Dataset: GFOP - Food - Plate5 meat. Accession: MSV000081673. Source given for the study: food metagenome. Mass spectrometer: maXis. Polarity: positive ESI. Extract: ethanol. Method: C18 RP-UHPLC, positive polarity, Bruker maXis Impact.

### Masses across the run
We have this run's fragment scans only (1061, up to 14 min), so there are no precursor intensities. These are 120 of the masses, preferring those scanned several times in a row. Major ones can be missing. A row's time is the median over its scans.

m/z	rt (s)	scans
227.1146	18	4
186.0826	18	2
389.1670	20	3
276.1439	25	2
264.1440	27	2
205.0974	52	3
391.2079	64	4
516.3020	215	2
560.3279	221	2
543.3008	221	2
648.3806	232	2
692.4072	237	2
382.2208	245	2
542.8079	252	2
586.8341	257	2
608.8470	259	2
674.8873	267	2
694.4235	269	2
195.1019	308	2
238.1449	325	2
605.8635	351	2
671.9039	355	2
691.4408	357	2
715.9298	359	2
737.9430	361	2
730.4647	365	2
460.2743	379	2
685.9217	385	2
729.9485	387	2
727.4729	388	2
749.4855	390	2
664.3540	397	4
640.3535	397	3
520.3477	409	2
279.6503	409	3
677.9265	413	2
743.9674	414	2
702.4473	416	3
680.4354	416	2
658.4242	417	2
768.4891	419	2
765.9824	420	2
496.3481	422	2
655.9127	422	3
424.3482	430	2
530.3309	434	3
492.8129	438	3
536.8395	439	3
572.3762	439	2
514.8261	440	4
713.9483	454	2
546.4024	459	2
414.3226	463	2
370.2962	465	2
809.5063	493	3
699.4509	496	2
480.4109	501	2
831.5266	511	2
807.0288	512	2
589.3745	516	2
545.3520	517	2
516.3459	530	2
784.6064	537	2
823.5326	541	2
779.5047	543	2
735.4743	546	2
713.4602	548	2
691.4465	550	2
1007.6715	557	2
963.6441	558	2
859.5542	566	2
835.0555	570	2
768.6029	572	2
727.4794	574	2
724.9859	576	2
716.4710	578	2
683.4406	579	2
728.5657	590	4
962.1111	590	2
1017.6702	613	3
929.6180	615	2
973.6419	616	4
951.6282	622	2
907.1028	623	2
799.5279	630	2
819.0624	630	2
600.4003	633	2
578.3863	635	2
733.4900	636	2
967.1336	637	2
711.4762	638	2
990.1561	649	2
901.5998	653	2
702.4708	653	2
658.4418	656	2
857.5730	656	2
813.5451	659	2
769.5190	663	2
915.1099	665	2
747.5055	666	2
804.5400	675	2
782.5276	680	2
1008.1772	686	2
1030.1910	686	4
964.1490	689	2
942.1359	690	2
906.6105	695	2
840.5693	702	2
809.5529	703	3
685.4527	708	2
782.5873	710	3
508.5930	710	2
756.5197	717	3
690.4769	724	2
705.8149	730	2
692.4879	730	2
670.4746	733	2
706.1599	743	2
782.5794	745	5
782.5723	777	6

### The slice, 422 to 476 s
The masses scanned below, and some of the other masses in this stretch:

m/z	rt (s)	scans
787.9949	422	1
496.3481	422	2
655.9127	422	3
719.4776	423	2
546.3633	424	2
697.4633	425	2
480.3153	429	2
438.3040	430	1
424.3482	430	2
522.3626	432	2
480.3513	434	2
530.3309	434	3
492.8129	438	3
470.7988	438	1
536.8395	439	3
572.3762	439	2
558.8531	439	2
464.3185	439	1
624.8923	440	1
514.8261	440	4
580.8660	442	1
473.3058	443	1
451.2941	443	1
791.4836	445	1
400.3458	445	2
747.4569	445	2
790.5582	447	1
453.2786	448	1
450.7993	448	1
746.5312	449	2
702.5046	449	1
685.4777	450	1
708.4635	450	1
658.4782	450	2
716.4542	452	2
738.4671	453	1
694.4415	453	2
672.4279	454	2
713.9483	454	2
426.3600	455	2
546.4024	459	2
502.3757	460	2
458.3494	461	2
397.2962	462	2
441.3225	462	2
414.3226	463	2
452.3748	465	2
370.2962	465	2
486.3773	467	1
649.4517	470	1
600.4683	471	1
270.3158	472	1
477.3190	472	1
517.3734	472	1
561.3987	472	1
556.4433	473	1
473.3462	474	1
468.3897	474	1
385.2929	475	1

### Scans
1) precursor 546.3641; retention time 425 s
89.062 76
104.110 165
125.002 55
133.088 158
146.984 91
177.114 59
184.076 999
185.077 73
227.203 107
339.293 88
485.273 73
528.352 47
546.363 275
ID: Probably LPC 20:3, C28H52NO7P, as [M+H]+.
Assigned peaks: 125.002: C2H6O4P+; 146.984: C4H4O4P+; 227.203: C14H27O2+; 339.293: C21H39O3+; 528.352: C28H51NO6P+ (loss of H2O); 546.363: C28H53NO7P+ (precursor)

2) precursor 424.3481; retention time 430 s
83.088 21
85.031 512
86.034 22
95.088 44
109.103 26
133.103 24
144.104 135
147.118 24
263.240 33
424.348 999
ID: Ion formula C25H46NO4+; adduct and structure open. Likely class: Fatty Acyls. This scan alone may not settle the call.
Assigned peaks: 85.031: C4H5O2+; 95.088: C7H11+; 109.103: C8H13+; 144.104: C7H14NO2+; 147.118: C11H15+; 263.240: C18H31O+ (loss of C7H15NO3); 424.348: C25H46NO4+ (precursor)

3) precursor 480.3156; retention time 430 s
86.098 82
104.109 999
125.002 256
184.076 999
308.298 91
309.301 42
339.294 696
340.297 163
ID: Ion formula C23H47NO7P+; adduct and structure open.
Assigned peaks: 86.098: C5H12N+; 104.109: C5H14NO+; 125.002: C2H6O4P+; 308.298: C20H38NO+ (loss of C3H9O6P); 339.294: C21H39O3+ (loss of C2H8NO4P)

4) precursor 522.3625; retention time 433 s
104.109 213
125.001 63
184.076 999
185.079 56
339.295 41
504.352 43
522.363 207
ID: Ion formula C26H53NO7P+; adduct and structure open.
Assigned peaks: 104.109: C5H14NO+; 125.001: C2H6O4P+; 504.352: C26H51NO6P+ (loss of H2O); 522.363: C26H53NO7P+ (precursor)

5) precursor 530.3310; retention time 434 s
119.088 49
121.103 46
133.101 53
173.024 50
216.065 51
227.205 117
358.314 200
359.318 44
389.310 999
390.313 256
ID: Probably LPE 22:4, C27H48NO7P, as [M+H]+.
Assigned peaks: 119.088: C9H11+; 121.103: C9H13+; 358.314: C24H40NO+ (loss of C3H9O6P); 389.310: C25H41O3+ (loss of C2H8NO4P)

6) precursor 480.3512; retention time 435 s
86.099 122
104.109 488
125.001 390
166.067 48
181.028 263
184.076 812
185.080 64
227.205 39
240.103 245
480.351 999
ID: Ion formula C24H51NO6P+; adduct and structure open.

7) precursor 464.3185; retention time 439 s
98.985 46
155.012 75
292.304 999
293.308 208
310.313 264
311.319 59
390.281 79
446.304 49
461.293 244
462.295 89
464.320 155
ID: Likely formula C23H46NO6P ([M+H]+, ion C23H47NO6P+).
Assigned peaks: 98.985: H4O4P+; 292.304: C20H38N+ (loss of C3H9O6P); 310.313: C20H40NO+ (loss of C3H7O5P); 390.281: C20H41NO4P+ (loss of C3H6O2); 446.304: C23H45NO5P+ (loss of H2O); 464.320: C23H47NO6P+ (precursor)
Possible structures for C23H46NO6P [M+H]+ (probability): CCCCCC=CCC=CCCCCCCCCNCCOP(=O)(O)OCC(O)CO (in silico) (14%); not listed (86%)

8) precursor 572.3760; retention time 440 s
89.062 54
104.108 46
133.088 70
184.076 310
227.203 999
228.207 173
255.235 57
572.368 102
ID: [M+H]+ of LPC 22:4, C30H54NO7P. This scan alone may not settle the call.
Assigned peaks: 104.108: C5H14NO+; 227.203: C14H27O2+; 255.235: C16H31O2+; 572.368: C30H55NO7P+ (precursor)

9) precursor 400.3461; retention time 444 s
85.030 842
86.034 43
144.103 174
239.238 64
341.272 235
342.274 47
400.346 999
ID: Ion formula C23H46NO4+; adduct and structure open. Likely class: Fatty Acyls.
Assigned peaks: 85.030: C4H5O2+; 144.103: C7H14NO2+; 239.238: C16H31O+ (loss of C7H15NO3); 341.272: C20H37O4+ (loss of C3H9N); 400.346: C23H46NO4+ (precursor)

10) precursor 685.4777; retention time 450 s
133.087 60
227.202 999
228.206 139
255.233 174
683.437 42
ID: Likely CCCCCCCCCCCC(=O)OCCOCCOCCOCCOCCOCCOCCOCCOCCOCCOCCO or a close isomer (C34H68O13, [M+H]+).
Assigned peaks: 227.202: C14H27O2+; 255.233: C16H31O2+

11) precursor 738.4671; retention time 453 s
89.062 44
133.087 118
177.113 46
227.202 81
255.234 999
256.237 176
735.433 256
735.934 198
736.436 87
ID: Tentative composition C36H68NO14+. This ion alone may not settle the call.
Assigned peaks: 89.062: C4H9O2+; 177.113: C8H17O4+; 227.202: C14H27O2+; 255.234: C16H31O2+

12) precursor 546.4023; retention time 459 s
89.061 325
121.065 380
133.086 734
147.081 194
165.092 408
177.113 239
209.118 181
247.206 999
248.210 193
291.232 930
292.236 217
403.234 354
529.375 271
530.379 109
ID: Tentatively CCCCCCCCCc1ccc(OCCOCCOCCOCCOCCOCCOCCO)cc1 or a related isomer (C29H52O8, [M+NH4]+).
Assigned peaks: 121.065: C8H9O+; 147.081: C10H11O+; 165.092: C10H13O2+; 209.118: C12H17O3+; 247.206: C17H27O+; 291.232: C19H31O2+; 403.234: C20H35O8+ (loss of C9H21N); 529.375: C29H53O8+ (loss of NH3)
Possible structures for C29H52O8 [M+NH4]+ (probability): CCCCCCCCCc1ccc(OCCOCCOCCOCCOCCOCCOCCO)cc1 (21%); CCCCCCC(C)(C)c1ccc(OCCOCCOCCOCCOCCOCCOCCO)cc1 (17%); not listed (62%)

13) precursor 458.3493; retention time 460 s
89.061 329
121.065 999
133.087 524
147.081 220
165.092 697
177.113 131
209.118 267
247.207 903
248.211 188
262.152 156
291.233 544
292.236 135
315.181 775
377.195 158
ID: Ion formula C25H48NO6+; adduct and structure open. This ion alone may not settle the call.
Assigned peaks: 121.065: C8H9O+; 147.081: C10H11O+; 165.092: C10H13O2+; 209.118: C12H17O3+; 247.207: C17H27O+; 315.181: C16H27O6+ (loss of C9H21N)

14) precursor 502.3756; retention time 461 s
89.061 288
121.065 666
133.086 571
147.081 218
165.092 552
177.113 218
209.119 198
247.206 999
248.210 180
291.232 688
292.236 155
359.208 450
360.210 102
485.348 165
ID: Tentatively CCCCCCCCCc1ccc(OCCOCCOCCOCCOCCOCCO)cc1 or a related isomer (C27H48O7, [M+NH4]+). Likely class: Benzene and substituted derivatives.
Assigned peaks: 121.065: C8H9O+; 147.081: C10H11O+; 165.092: C10H13O2+; 209.119: C12H17O3+; 247.206: C17H27O+; 359.208: C18H31O7+ (loss of C9H21N); 485.348: C27H49O7+ (loss of NH3)
Possible structures for C27H48O7 [M+NH4]+ (probability): CCCCCCCCCc1ccc(OCCOCCOCCOCCOCCOCCO)cc1 (37%); CCCCCCC(C)(C)c1ccc(OCCOCCOCCOCCOCCOCCO)cc1 (29%); CCC(C)CCC(CC)c1ccc(OCCOCCOCCOCCOCCOCCO)cc1 (4%); not listed (30%)

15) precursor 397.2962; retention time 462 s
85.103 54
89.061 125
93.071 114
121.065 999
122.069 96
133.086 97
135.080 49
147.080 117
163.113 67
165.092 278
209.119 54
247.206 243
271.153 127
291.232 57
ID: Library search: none. Formula candidates: C23H41O5+, score 0.74. If right, neutral C23H40O5, [M+H]+. Assuming C23H41O5+: assigned ions: 291.232 C19H31O2+, 271.153 C14H23O5+, 247.206 C17H27O+, 209.119 C12H17O3+, 165.092 C10H13O2+, 163.113 C11H15O+, 147.080 C10H11O+, 135.080 C9H11O+, 121.065 C8H9O+, 93.071 C7H9+, 85.103 C6H13+.

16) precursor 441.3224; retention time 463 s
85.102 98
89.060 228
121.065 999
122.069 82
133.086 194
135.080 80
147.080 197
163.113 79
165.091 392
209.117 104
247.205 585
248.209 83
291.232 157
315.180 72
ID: Tentatively CCCCCCCCCc1ccc(OCCOCCOCCOCCOCCO)cc1 or a related isomer (C25H44O6, [M+H]+).
Assigned peaks: 85.102: C6H13+; 121.065: C8H9O+; 135.080: C9H11O+; 147.080: C10H11O+; 163.113: C11H15O+; 165.091: C10H13O2+; 209.117: C12H17O3+; 247.205: C17H27O+ (loss of C8H18O5); 291.232: C19H31O2+ (loss of C6H14O4); 315.180: C16H27O6+ (loss of C9H18)
Possible structures for C25H44O6 [M+H]+ (probability): CCCCCCCCCc1ccc(OCCOCCOCCOCCOCCO)cc1 (21%); CCCCCCC(C)(C)c1ccc(OCCOCCOCCOCCOCCO)cc1 (9%); CCC(C)CCC(CC)c1ccc(OCCOCCOCCOCCOCCO)cc1 (4%); not listed (66%)

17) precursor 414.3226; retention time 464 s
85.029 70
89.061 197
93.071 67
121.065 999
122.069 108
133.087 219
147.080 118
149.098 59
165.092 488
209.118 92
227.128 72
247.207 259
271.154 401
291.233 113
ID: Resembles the [M+NH4]+ spectrum of MG 18:3 (m/z 370.2952); the precursor differs by +C2H4O. So [M+NH4]+ of C23H40O5. The scaffold is a hypothesis.
Assigned peaks: 93.071: C7H9+; 121.065: C8H9O+; 147.080: C10H11O+; 165.092: C10H13O2+; 209.118: C12H17O3+; 227.128: C12H19O4+ (loss of C11H25NO); 271.154: C14H23O5+ (loss of C9H21N)

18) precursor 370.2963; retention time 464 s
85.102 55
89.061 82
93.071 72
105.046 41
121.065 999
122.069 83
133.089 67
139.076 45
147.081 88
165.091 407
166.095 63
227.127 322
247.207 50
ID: Likely formula C21H36O4 ([M+NH4]+, ion C21H40NO4+). Likely class: Phenol ethers.
Assigned peaks: 85.102: C6H13+; 93.071: C7H9+; 121.065: C8H9O+; 139.076: C8H11O2+; 147.081: C10H11O+; 165.091: C10H13O2+; 227.127: C12H19O4+ (loss of C9H21N)
Possible structures for C21H36O4 [M+NH4]+ (probability): CCCCCCC(C)(C)c1ccc(OCCOCCOCCO)cc1 (29%); not listed (71%)

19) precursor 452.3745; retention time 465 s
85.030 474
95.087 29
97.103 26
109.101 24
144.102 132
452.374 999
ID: [M+H]+ of CAR 20:2, C27H49NO4 (rule-based lipid annotation). Double-bond position and branching are not determined.
Assigned peaks: 85.030: C4H5O2+; 95.087: C7H11+; 97.103: C7H13+; 109.101: C8H13+; 144.102: C7H14NO2+; 452.374: C27H50NO4+ (precursor)

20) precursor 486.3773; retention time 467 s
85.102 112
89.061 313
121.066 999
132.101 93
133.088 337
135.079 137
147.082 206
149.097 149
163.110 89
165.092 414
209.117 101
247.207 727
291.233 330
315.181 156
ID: Likely formula C27H48O6 ([M+NH4]+, ion C27H52NO6+).
Assigned peaks: 85.102: C6H13+; 121.066: C8H9O+; 135.079: C9H11O+; 147.082: C10H11O+; 149.097: C10H13O+; 165.092: C10H13O2+; 209.117: C12H17O3+; 247.207: C17H27O+; 315.181: C16H27O6+ (loss of C11H25N)

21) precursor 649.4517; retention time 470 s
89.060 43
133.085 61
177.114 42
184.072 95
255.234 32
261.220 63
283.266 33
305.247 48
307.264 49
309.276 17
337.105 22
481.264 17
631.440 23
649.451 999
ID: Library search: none. No formula scored well. Precursor loses H2O to 631.440. By mass alone: 89.060 C4H9O2+. Commonly read as 89.060 (polyethylene glycol unit), though other structures fit.

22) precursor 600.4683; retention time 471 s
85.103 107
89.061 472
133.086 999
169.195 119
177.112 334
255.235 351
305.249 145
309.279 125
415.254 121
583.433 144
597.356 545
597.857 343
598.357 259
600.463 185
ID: Tentatively Polidocanol, CCCCCCCCCCCCOCCOCCOCCOCCOCCOCCOCCOCCOCCO or a related isomer (C30H62O10, [M+NH4]+).
Assigned peaks: 85.103: C6H13+; 89.061: C4H9O2+; 169.195: C12H25+; 177.112: C8H17O4+; 255.235: C16H31O2+; 305.249: C20H33O2+; 309.279: C20H37O2+; 415.254: C18H39O10+ (loss of C12H27N)

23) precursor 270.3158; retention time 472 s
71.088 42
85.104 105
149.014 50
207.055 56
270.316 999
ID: Ion formula C18H40N+; adduct and structure open.

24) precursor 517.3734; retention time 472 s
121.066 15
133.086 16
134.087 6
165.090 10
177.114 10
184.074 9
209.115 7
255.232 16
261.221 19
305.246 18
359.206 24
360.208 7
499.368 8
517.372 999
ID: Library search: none. No formula scored well. Precursor loses H2O to 499.368.

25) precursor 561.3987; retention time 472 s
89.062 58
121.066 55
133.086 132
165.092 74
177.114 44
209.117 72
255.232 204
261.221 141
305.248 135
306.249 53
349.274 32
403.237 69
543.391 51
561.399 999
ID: Tentatively Octaethylene glycol monododecyl ether, CCCCCCCCCCCCOCCOCCOCCOCCOCCOCCOCCOCCO or a related isomer (C28H58O9, [M+Na]+). This ion alone may not settle the call.
Assigned peaks: 89.062: C4H9O2+; 121.066: C8H9O+; 165.092: C10H13O2+; 177.114: C8H17O4+; 255.232: C16H31O2+; 403.237: C18H36NaO8+ (loss of C10H22O); 543.391: C28H56NaO8+ (loss of H2O); 561.399: C28H58NaO9+ (precursor)

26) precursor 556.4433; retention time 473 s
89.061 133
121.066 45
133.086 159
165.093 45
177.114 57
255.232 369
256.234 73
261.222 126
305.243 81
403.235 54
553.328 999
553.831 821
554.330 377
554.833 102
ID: Elutes with scan 25, and the two masses fit one molecule, C28H58O9, as [M+Na]+ there and [M+NH4]+ here. So this ion is probably C28H62NO9+.

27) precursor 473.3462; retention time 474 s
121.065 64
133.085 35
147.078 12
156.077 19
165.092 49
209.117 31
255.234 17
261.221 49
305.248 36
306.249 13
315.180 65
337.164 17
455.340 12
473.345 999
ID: Likely formula C24H50O7 ([M+Na]+, ion C24H50NaO7+). This ion alone may not settle the call.
Assigned peaks: 121.065: C8H9O+; 165.092: C10H13O2+; 255.234: C16H31O2+; 315.180: C14H28NaO6+ (loss of C10H22O); 455.340: C24H48NaO6+ (loss of H2O); 473.345: C24H50NaO7+ (precursor)

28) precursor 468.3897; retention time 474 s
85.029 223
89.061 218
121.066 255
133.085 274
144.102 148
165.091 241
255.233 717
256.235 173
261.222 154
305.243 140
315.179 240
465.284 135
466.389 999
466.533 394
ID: Comes out with scan 27, and together they fit one molecule, C24H50O7, as [M+Na]+ there and [M+NH4]+ here. The ion is then C24H54NO7+.

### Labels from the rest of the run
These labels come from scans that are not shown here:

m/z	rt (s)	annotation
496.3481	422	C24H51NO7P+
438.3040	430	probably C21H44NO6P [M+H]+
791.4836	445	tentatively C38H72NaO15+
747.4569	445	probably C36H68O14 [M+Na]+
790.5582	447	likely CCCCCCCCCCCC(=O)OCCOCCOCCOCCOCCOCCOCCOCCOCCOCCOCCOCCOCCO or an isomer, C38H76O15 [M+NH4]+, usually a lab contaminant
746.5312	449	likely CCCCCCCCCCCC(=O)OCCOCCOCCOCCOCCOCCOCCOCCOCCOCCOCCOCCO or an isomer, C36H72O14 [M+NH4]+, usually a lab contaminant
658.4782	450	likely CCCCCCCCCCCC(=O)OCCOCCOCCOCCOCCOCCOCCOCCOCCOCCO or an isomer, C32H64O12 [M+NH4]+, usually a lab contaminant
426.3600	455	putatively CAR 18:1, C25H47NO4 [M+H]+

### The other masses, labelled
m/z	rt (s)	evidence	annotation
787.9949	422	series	probably an ethoxylated polymer, one of a series 44.026 Da apart in neutral mass
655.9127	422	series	probably an ethoxylated polymer, one of a series 44.026 Da apart in neutral mass
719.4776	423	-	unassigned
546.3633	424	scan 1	likely LPC 20:3, C28H52NO7P [M+H]+
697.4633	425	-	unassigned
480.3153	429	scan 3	C23H47NO7P+
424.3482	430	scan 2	probably C25H46NO4+
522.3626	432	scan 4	C26H53NO7P+
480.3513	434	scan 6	probably C24H51NO6P+
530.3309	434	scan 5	likely LPE 22:4, C27H48NO7P [M+H]+
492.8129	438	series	probably an ethoxylated polymer, one of a series 44.026 Da apart in neutral mass
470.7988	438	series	probably an ethoxylated polymer, one of a series 44.026 Da apart in neutral mass
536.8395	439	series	probably an ethoxylated polymer, one of a series 44.026 Da apart in neutral mass
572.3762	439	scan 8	likely LPC 22:4, C30H54NO7P [M+H]+
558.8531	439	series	probably an ethoxylated polymer, one of a series 44.026 Da apart in neutral mass
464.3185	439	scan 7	probably C23H46NO6P [M+H]+
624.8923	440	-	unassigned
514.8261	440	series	probably an ethoxylated polymer, one of a series 44.026 Da apart in neutral mass
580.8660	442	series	probably an ethoxylated polymer, one of a series 44.026 Da apart in neutral mass
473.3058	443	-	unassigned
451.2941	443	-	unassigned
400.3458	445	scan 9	C23H46NO4+
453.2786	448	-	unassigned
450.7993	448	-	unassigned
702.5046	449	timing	probably [M+NH4]+ of the molecule that gives 685.4777 (C34H68O13), usually a lab contaminant
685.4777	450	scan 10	likely CCCCCCCCCCCC(=O)OCCOCCOCCOCCOCCOCCOCCOCCOCCOCCOCCO or an isomer, C34H68O13 [M+H]+, usually a lab contaminant
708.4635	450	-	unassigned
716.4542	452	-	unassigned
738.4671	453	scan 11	tentatively C36H68NO14+
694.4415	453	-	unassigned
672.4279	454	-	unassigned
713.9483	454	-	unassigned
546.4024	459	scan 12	tentatively CCCCCCCCCc1ccc(OCCOCCOCCOCCOCCOCCOCCO)cc1 or an isomer, C29H52O8 [M+NH4]+, usually a lab contaminant
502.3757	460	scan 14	tentatively CCCCCCCCCc1ccc(OCCOCCOCCOCCOCCOCCO)cc1 or an isomer, C27H48O7 [M+NH4]+, usually a lab contaminant
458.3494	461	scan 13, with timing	probably [M+NH4]+ of the molecule that gives 441.3225 (tentatively CCCCCCCCCc1ccc(OCCOCCOCCOCCOCCO)cc1 or an isomer), usually a lab contaminant
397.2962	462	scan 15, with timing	probably [M+H]+ of the molecule that gives 414.3226 (C23H40O5), in a PEG-type series, so probably a contaminant
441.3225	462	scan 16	tentatively CCCCCCCCCc1ccc(OCCOCCOCCOCCOCCO)cc1 or an isomer, C25H44O6 [M+H]+, usually a lab contaminant
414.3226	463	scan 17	probably C23H40O5 [M+NH4]+, in a PEG-type series, so probably a contaminant
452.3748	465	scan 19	CAR 20:2, C27H49NO4 [M+H]+
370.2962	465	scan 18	probably C21H36O4 [M+NH4]+, in a PEG-type series, so probably a contaminant
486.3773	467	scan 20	probably C27H48O6 [M+NH4]+
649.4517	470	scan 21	unassigned
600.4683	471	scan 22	tentatively Polidocanol or an isomer, C30H62O10 [M+NH4]+, usually a lab contaminant
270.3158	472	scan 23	probably C18H40N+
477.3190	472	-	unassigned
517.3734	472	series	probably an ethoxylated polymer, one of a series 44.026 Da apart in neutral mass
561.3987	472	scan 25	tentatively Octaethylene glycol monododecyl ether or an isomer, C28H58O9 [M+Na]+, usually a lab contaminant
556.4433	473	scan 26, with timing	probably [M+NH4]+ of the molecule that gives 561.3987 (tentatively Octaethylene glycol monododecyl ether or an isomer), usually a lab contaminant
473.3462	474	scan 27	probably C24H50O7 [M+Na]+, in a PEG-type series, so probably a contaminant
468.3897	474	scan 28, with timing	probably [M+NH4]+ of the molecule that gives 473.3462 (C24H50O7), in a PEG-type series, so probably a contaminant
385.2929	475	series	probably an ethoxylated polymer, one of a series 44.026 Da apart in neutral mass

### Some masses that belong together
- At 450 s, 2 masses probably come from one molecule, likely CCCCCCCCCCCC(=O)OCCOCCOCCOCCOCCOCCOCCOCCOCCOCCOCCO or an isomer (C34H68O13), usually a lab contaminant: 685.4777 [M+H]+ and 702.5046 [M+NH4]+.
- At 462 s, 2 masses probably come from one molecule, tentatively CCCCCCCCCc1ccc(OCCOCCOCCOCCOCCO)cc1 or an isomer (C25H44O6), usually a lab contaminant: 441.3225 [M+H]+ and 458.3494 [M+NH4]+.
- At 463 s, 2 masses probably come from one molecule, C23H40O5, in a PEG-type series, so probably a contaminant: 414.3226 [M+NH4]+ and 397.2962 [M+H]+.
- At 472 s, 2 masses probably come from one molecule, tentatively Octaethylene glycol monododecyl ether or an isomer (C28H58O9), usually a lab contaminant: 561.3987 [M+Na]+ and 556.4433 [M+NH4]+.
- At 474 s, 2 masses probably come from one molecule, C24H50O7, in a PEG-type series, so probably a contaminant: 473.3462 [M+Na]+ and 468.3897 [M+NH4]+.